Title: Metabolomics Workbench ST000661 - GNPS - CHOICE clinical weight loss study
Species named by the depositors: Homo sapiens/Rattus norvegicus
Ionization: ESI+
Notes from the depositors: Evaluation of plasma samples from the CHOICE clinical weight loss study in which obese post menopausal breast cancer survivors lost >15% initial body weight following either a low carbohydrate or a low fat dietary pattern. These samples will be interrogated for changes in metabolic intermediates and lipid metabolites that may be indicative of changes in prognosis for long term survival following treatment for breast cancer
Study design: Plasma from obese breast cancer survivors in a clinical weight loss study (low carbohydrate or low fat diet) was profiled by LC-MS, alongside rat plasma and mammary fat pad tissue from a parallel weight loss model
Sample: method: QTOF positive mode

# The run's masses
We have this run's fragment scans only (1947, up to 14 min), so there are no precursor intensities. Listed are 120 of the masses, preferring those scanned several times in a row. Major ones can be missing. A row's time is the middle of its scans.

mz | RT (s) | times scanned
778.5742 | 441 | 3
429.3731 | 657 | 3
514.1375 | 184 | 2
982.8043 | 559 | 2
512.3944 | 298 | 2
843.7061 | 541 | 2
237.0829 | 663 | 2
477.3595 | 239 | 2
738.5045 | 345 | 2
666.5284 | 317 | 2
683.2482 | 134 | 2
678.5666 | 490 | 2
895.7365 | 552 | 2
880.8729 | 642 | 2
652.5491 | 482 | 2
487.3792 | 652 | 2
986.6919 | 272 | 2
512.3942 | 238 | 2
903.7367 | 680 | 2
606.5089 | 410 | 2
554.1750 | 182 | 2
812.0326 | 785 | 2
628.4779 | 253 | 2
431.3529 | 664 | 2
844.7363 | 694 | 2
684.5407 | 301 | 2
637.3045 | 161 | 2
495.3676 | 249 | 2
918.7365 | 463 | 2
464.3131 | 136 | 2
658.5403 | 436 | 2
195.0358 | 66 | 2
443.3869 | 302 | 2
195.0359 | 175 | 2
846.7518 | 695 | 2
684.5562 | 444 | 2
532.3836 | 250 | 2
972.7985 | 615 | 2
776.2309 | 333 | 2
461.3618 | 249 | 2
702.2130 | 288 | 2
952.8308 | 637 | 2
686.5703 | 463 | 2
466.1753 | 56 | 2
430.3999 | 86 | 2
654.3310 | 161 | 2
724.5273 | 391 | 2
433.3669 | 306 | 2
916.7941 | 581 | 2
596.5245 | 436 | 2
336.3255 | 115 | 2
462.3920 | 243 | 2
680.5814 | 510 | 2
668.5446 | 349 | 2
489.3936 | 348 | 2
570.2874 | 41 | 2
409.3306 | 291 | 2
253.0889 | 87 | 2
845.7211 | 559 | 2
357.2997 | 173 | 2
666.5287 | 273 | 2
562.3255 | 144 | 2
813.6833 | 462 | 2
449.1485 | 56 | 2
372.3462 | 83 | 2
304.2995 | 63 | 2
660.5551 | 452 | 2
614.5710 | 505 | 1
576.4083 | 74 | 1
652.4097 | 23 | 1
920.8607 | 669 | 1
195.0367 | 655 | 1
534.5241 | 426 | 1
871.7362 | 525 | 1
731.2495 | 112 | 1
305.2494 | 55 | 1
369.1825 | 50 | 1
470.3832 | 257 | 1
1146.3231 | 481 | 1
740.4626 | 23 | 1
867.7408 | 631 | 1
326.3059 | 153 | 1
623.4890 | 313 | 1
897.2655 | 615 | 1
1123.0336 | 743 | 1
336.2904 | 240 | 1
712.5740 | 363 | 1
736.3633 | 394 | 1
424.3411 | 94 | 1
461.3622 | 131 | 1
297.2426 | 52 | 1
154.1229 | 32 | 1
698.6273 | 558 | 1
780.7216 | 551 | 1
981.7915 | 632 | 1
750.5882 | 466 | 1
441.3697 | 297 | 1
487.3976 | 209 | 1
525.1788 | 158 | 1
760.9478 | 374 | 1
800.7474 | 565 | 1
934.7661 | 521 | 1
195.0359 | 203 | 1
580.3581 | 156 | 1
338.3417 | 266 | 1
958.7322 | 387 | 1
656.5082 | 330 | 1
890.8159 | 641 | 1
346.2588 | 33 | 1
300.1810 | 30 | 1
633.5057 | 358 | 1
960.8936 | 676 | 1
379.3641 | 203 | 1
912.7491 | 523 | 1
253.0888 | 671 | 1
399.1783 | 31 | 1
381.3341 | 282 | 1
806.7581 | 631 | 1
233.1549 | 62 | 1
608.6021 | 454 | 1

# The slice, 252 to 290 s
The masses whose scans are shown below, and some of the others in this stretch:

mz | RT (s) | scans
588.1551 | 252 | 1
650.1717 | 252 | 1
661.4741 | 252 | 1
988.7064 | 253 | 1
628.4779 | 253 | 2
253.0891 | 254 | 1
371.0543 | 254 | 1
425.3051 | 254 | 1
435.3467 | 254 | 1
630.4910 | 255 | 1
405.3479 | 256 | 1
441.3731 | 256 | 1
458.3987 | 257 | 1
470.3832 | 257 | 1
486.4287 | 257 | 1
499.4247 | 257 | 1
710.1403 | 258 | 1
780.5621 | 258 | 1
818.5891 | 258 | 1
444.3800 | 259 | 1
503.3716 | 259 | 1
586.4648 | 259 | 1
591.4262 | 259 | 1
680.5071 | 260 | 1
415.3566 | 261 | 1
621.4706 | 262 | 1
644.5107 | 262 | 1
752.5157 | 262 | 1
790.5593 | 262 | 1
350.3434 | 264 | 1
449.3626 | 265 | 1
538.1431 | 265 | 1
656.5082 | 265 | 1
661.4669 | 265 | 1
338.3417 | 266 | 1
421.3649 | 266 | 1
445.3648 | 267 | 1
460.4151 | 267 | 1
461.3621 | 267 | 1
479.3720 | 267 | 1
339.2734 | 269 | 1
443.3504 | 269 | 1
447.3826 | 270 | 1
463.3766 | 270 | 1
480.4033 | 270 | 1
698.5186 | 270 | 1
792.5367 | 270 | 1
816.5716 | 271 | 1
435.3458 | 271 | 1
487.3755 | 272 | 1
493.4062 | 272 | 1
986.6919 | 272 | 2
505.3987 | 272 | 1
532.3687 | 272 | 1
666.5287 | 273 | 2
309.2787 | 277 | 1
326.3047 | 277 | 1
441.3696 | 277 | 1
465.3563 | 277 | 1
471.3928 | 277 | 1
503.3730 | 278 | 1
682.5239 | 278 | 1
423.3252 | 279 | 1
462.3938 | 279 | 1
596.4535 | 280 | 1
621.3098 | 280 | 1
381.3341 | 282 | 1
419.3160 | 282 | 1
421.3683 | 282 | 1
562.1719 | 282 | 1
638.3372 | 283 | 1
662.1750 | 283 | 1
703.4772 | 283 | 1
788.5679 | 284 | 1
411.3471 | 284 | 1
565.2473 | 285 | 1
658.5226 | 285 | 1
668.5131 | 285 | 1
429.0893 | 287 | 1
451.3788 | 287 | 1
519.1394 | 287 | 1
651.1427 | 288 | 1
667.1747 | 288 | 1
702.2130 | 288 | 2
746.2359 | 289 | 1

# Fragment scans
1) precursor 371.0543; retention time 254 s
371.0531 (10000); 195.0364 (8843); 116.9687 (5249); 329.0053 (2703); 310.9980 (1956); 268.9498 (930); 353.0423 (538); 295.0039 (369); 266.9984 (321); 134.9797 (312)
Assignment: Reads as metal adduct ion. Confidence 0.78.

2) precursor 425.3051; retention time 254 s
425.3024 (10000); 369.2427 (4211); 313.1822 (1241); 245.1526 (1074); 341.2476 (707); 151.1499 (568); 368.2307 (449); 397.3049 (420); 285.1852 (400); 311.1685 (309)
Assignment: Candidate ion formulas, none certain: C28H41O3+ 0.75. Under C28H41O3+: peaks explained: 369.2427 C24H33O3+, 341.2476 C23H33O2+, 313.1822 C20H25O3+, 285.1852 C19H25O2+.

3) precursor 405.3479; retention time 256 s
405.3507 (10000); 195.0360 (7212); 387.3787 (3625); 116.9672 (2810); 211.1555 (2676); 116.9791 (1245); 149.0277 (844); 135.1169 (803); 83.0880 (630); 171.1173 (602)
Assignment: Fragments with one fitting formula: 171.1173 C13H15+, 135.1169 C10H15+.

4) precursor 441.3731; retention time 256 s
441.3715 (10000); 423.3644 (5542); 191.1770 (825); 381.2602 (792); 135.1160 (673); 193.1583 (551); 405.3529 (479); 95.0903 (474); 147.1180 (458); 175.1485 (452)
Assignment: Ion formula C30H49O2+; adduct and structure open. Confidence 0.98.
Peaks: 441.3715 C30H49O2+ (precursor); 423.3644 C30H47O+; 405.3529 C30H45+; 193.1583 C13H21O+; 175.1485 C13H19+; 147.1180 C11H15+

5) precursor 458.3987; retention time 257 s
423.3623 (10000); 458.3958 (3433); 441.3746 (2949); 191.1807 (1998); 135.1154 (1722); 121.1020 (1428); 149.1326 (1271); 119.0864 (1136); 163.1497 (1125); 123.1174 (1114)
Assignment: Ion formula C30H52NO2+; adduct and structure open. Confidence 0.99.
Peaks: 458.3958 C30H52NO2+ (precursor); 441.3746 C30H49O2+; 423.3623 C30H47O+; 191.1807 C14H23+; 149.1326 C11H17+; 123.1174 C9H15+; 121.1020 C9H13+; 119.0864 C9H11+

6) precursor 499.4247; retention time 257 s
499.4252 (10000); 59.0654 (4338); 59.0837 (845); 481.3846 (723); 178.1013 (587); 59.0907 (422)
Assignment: Ion formula C32H55N2O2+; adduct and structure open. This ion alone may not settle the call.

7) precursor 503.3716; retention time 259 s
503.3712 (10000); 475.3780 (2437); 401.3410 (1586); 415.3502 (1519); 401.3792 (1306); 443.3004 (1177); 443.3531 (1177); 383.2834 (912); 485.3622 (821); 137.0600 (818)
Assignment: Ion formula probably C31H51O5+. Confidence 0.51.
Peaks: 503.3712 C31H51O5+ (precursor); 485.3622 C31H49O4+; 475.3780 C30H51O4+; 443.3531 C29H47O3+; 401.3792 C28H49O+; 401.3410 C27H45O2+; 137.0600 C8H9O2+

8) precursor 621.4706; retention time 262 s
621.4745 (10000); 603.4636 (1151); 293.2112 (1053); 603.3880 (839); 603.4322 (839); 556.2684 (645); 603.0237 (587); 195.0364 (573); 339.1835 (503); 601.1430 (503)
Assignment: Ion formula probably C37H65O7+.

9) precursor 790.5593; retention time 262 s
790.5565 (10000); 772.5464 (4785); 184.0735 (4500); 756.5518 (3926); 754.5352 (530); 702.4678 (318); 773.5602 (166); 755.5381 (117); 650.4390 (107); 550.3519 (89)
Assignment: Ion formula probably C42H81NO10P+. Confidence 0.69.
Peaks: 790.5565 C42H81NO10P+ (precursor); 772.5464 C42H79NO9P+; 184.0735 C5H15NO4P+

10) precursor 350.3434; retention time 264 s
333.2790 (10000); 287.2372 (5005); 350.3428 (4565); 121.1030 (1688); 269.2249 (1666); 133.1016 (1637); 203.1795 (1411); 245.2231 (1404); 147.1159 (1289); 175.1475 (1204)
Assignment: Fragments with one fitting formula: 133.1016 C10H13+.

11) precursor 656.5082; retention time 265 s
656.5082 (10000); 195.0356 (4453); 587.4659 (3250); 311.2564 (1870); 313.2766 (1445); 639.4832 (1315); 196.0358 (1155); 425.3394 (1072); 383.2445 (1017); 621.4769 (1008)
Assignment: Neutral losses: NH3 to 639.4832, H2O + NH3 to 621.4769.

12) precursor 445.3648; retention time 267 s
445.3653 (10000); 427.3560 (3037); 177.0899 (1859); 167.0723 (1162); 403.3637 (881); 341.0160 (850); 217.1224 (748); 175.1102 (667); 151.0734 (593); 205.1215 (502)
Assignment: Neutral losses: H2O to 427.3560.

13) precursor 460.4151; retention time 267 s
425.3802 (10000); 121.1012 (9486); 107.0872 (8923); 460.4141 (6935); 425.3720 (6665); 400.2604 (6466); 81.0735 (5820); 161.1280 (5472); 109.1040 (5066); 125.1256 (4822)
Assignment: Ion formula probably C30H54NO2+.

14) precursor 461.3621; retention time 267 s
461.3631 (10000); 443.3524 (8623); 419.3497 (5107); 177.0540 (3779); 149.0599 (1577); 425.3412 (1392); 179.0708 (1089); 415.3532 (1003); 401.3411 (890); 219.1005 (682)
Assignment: Likely formula C29H48O4 ([M+H]+, ion C29H49O4+). Confidence 0.82.
Candidates for C29H48O4 [M+H]+, with the chance of each: 0.06 Cc1c(O)c(C)c(C(=O)O)c2c1CCC(C)(CCCC(C)CCCC(C)CCCC(C)C)O2; 0.05 Cc1c(C)c2c(c(C(=O)O)c1O)CCC(C)(CCCC(C)CCCC(C)CCCC(C)C)O2; 0.89 something else
Peaks: 461.3631 C29H49O4+ (precursor); 443.3524 C29H47O3+; 425.3412 C29H45O2+; 401.3411 C27H45O2+; 179.0708 C10H11O3+; 149.0599 C9H9O2+

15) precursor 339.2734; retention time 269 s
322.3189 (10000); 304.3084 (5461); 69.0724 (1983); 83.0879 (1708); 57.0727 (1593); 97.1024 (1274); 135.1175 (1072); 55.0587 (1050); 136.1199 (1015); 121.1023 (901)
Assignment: Fragments with one fitting formula: 135.1175 C10H15+, 121.1023 C9H13+.

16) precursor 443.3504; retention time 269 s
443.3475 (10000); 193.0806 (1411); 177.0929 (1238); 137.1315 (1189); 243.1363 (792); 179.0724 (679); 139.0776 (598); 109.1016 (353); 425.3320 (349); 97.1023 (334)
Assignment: Elutes with scan 14, and the two masses fit one molecule, C29H48O4, as [M+H]+ there and [M+H-H2O]+ here. From this scan alone: Fragments with one fitting formula: 109.1016 C8H13+, 97.1023 C7H13+.

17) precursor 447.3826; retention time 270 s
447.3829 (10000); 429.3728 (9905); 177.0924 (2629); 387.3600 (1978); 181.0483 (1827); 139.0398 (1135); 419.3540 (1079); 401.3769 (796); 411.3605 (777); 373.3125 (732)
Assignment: Likely formula C29H50O3 ([M+H]+, ion C29H51O3+). Confidence 0.86.
Peaks: 447.3829 C29H51O3+ (precursor); 429.3728 C29H49O2+; 419.3540 C27H47O3+; 401.3769 C28H49O+; 373.3125 C25H41O2+; 177.0924 C11H13O2+; 139.0398 C7H7O3+

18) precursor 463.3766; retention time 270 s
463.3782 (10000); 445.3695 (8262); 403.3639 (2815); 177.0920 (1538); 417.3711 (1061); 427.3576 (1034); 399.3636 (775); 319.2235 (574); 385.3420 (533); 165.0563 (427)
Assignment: Ion formula probably C29H51O4+. This ion alone may not settle the call. Confidence 0.73.
Peaks: 463.3782 C29H51O4+ (precursor); 445.3695 C29H49O3+; 427.3576 C29H47O2+; 399.3636 C28H47O+; 177.0920 C11H13O2+

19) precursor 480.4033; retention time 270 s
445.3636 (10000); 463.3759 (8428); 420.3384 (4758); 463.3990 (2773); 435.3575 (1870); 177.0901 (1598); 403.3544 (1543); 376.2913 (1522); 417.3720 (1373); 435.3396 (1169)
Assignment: Ion formula probably C29H54NO4+. This ion alone may not settle the call.

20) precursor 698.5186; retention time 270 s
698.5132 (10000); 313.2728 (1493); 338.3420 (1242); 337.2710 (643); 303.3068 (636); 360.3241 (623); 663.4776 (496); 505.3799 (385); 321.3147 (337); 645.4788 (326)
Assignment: No annotation.

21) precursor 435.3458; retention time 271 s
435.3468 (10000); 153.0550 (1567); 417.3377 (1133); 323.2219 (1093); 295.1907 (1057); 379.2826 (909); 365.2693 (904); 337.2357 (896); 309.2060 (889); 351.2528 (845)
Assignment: Ion formula probably C27H47O4+. Confidence 0.78.
Peaks: 435.3468 C27H47O4+ (precursor); 417.3377 C27H45O3+; 365.2693 C22H37O4+; 351.2528 C21H35O4+; 323.2219 C19H31O4+; 309.2060 C18H29O4+; 295.1907 C17H27O4+; 153.0550 C8H9O3+

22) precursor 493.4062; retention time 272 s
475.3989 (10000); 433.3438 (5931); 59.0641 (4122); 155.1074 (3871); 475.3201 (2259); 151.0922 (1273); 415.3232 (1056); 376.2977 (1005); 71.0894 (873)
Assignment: Neutral losses: H2O to 475.3989. Fragments with one fitting formula: 155.1074 C9H15O2+.

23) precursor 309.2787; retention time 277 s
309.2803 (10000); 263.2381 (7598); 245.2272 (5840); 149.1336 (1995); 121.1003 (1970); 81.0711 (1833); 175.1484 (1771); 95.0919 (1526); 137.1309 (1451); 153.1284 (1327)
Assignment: Likely formula C20H36O2 ([M+H]+, ion C20H37O2+). A better scan would help confirm this. Confidence 0.89.
Peaks: 309.2803 C20H37O2+ (precursor); 263.2381 C18H31O+; 245.2272 C18H29+; 153.1284 C10H17O+; 149.1336 C11H17+; 81.0711 C6H9+

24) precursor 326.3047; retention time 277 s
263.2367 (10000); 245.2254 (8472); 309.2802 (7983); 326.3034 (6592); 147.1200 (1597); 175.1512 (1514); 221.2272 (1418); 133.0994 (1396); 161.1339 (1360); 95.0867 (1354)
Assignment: Appears at about the same time as scan 23, and together they fit one molecule, C20H36O2, as [M+H]+ there and [M+NH4]+ here. From this scan alone: Neutral losses: NH3 to 309.2802. Fragments with one fitting formula: 95.0867 C7H11+.

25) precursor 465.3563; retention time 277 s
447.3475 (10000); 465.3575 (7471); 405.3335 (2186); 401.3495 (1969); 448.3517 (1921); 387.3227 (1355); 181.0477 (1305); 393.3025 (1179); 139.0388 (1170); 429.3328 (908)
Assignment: Neutral losses: H2O to 447.3475.

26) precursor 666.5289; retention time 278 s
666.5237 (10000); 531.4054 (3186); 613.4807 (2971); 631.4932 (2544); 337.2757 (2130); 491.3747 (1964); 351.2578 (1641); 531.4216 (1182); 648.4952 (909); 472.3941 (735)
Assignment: Neutral losses: H2O + NH3 to 631.4932.

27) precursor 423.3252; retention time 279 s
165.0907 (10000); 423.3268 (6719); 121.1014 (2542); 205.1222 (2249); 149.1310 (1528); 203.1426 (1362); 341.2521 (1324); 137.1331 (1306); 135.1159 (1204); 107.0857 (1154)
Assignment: Ion formula probably C29H43O2+. A better scan would help confirm this. Confidence 0.82.
Candidates, with the chance of each: 0.25 CC(C)=CCCC(C)=CC=CC(C)=CCCC1(C)CCc2c(C)c(O)c(C)c(C)c2O1 as [M+H]+; 0.06 Vatiquinone, CC(C)=CCCC(C)=CCCC(C)=CCCC(C)(O)CCC1=C(C)C(=O)C(C)=C(C)C1=O as [M+H-H2O]+; 0.05 CC(C=CC1C(C)CCCC1(C)C)=CC=CC1(C)CCc2c(C)c(O)c(C)c(C)c2O1 as [M+H]+; 0.03 13'-hydroxy-alpha-tocotrienol, CC(=CCCC(C)=CCCC(C)=CCCC1(C)CCc2c(C)c(O)c(C)c(C)c2O1)CO as [M+H-H2O]+; 0.61 something else
Peaks: 423.3268 C29H43O2+ (precursor); 205.1222 C13H17O2+; 203.1426 C14H19O+; 165.0907 C10H13O2+; 137.1331 C10H17+; 121.1014 C9H13+; 107.0857 C8H11+

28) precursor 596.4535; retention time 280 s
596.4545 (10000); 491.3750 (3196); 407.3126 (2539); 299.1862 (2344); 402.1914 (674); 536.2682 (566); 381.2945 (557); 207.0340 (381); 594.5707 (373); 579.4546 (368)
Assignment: Ion formula probably C34H62NO7+. A better scan would help confirm this.

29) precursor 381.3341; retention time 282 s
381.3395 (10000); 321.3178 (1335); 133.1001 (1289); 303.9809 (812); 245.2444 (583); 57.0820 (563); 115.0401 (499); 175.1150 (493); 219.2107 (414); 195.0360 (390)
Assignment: Fragments with one fitting formula: 115.0401 C5H7O3+.

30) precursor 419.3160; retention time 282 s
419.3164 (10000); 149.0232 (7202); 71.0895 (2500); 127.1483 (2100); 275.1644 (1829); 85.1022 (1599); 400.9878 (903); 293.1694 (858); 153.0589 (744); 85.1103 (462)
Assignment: Likely formula C26H42O4 ([M+H]+, ion C26H43O4+). Confidence 0.79. Likely class: Benzene and substituted derivatives. A better scan would help confirm this.
Peaks: 419.3164 C26H43O4+ (precursor); 275.1644 C17H23O3+; 149.0232 C8H5O3+; 127.1483 C9H19+; 85.1022 C6H13+

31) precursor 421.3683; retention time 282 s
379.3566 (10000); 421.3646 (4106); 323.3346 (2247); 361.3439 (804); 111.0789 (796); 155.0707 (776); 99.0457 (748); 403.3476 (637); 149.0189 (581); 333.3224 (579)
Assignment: Ion formula C27H49O3+; adduct and structure open. A better scan would help confirm this. Confidence 0.96.
Candidates for C27H48O3 [M+H]+, with the chance of each: 0.32 Cholestane-3,5,6-triol, CC(C)CCCC(C)C1CCC2C3CC(O)C4(O)CC(O)CCC4(C)C3CCC12C; 0.06 7-[(Z)-icos-8-enyl]-2,6-dioxabicyclo[3.3.1]nonan-3-one, CCCCCCCCCCCC=CCCCCCCCC1CC2CC(CC(=O)O2)O1; 0.62 something else
Peaks: 421.3646 C27H49O3+ (precursor); 379.3566 C25H47O2+; 155.0707 C8H11O3+

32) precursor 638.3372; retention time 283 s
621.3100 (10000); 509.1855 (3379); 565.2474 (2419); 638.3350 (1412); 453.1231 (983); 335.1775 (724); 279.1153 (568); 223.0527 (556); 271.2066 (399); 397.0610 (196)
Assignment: Ion formula probably C33H54NO7P2+. Confidence 0.59.
Candidates for C33H50O7P2 [M+NH4]+, with the chance of each: 0.39 CC(C)(C)c1ccc(OP2OCC3(CO2)COP(=O)(Oc2ccc(C(C)(C)C)cc2C(C)(C)C)OC3)c(C(C)(C)C)c1; 0.61 something else
Peaks: 638.3350 C33H54NO7P2+ (precursor); 621.3100 C33H51O7P2+; 565.2474 C29H43O7P2+; 509.1855 C25H35O7P2+; 453.1231 C21H27O7P2+; 279.1153 C15H20O3P+; 223.0527 C11H12O3P+

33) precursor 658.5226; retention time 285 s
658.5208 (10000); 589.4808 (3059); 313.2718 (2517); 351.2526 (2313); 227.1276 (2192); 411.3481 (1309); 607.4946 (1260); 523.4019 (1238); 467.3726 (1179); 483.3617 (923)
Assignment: Unassigned.

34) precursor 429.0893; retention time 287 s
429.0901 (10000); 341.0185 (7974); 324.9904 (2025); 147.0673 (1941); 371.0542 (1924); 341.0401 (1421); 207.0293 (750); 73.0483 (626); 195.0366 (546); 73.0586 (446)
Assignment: Reads as siloxane background ion. Confidence 0.95.

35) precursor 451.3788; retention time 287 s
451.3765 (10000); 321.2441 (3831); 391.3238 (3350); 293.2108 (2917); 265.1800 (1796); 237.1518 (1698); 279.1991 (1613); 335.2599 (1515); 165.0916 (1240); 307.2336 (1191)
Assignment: Candidate ion formulas, none certain: C28H51O4+ 0.44.

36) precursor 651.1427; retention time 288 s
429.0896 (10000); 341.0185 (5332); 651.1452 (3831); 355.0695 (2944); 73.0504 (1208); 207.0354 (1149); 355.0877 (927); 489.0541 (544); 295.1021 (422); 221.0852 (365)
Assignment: Reads as siloxane background ion. Confidence 0.95.

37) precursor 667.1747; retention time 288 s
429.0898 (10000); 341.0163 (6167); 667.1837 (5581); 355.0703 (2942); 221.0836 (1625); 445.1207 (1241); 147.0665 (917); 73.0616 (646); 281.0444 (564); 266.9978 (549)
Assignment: Reads as siloxane background ion. Confidence 0.95.

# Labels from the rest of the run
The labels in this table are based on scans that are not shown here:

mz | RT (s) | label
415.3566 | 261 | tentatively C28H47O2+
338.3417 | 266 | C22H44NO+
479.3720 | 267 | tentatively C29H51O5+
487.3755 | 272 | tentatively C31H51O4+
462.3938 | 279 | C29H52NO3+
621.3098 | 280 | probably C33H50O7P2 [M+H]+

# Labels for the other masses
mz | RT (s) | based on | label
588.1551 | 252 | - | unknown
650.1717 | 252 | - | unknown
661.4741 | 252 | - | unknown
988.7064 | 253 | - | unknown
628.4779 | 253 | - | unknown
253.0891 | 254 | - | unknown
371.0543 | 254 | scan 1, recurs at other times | probably a metal adduct ion (perhaps background, or a peak's tail)
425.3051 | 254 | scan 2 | unknown
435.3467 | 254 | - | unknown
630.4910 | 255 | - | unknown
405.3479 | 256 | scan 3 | unknown
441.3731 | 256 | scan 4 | C30H49O2+
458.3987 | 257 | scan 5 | C30H52NO2+
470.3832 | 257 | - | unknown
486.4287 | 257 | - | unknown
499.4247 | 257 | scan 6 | probably C32H55N2O2+
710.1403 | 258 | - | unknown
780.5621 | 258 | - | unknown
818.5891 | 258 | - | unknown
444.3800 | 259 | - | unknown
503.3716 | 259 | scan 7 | tentatively C31H51O5+
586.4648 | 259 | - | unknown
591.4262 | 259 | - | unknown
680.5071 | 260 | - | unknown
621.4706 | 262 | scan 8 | tentatively C37H65O7+
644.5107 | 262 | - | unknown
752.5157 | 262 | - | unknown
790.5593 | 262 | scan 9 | tentatively C42H81NO10P+
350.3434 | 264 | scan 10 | unknown
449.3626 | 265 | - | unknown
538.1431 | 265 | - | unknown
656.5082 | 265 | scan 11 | unknown
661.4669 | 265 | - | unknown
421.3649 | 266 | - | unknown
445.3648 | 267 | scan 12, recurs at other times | unknown (perhaps background, or a peak's tail)
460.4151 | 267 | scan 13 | tentatively C30H54NO2+
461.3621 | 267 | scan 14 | probably C29H48O4 [M+H]+
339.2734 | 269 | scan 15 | unknown
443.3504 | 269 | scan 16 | unknown
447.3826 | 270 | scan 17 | probably C29H50O3 [M+H]+
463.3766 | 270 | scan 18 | tentatively C29H51O4+
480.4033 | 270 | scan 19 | tentatively C29H54NO4+
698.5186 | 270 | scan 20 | unknown
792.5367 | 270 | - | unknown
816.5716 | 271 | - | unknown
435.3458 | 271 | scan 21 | tentatively C27H47O4+
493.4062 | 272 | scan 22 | unknown
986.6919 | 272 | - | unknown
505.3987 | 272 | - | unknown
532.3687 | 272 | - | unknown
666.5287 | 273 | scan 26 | unknown
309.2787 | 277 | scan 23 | probably C20H36O2 [M+H]+
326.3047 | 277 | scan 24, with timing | probably [M+NH4]+ of the molecule that gives 309.2787 (C20H36O2)
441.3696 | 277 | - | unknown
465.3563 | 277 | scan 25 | unknown
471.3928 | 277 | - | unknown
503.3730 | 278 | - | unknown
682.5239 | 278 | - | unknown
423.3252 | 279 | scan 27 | tentatively C29H43O2+
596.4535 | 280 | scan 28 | tentatively C34H62NO7+
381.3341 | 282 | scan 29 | unknown
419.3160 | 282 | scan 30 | probably C26H42O4 [M+H]+
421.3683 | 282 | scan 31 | probably C27H49O3+
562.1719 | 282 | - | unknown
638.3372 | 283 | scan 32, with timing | probably [M+NH4]+ of the molecule that gives 621.3098 (C33H50O7P2)
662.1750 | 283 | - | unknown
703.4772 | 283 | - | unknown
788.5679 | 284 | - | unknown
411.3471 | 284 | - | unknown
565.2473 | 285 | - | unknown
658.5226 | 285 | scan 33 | unknown
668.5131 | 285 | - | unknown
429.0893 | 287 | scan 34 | probably a siloxane background ion
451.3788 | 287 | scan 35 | unknown
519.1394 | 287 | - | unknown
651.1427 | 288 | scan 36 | probably a siloxane background ion
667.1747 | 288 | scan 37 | probably a siloxane background ion
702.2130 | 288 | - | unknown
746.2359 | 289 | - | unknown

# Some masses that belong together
- At 277 s, 2 masses probably come from one molecule, C20H36O2: 309.2787 [M+H]+ and 326.3047 [M+NH4]+.
- At 280 s, 2 masses probably come from one molecule, C33H50O7P2: 621.3098 [M+H]+ and 638.3372 [M+NH4]+.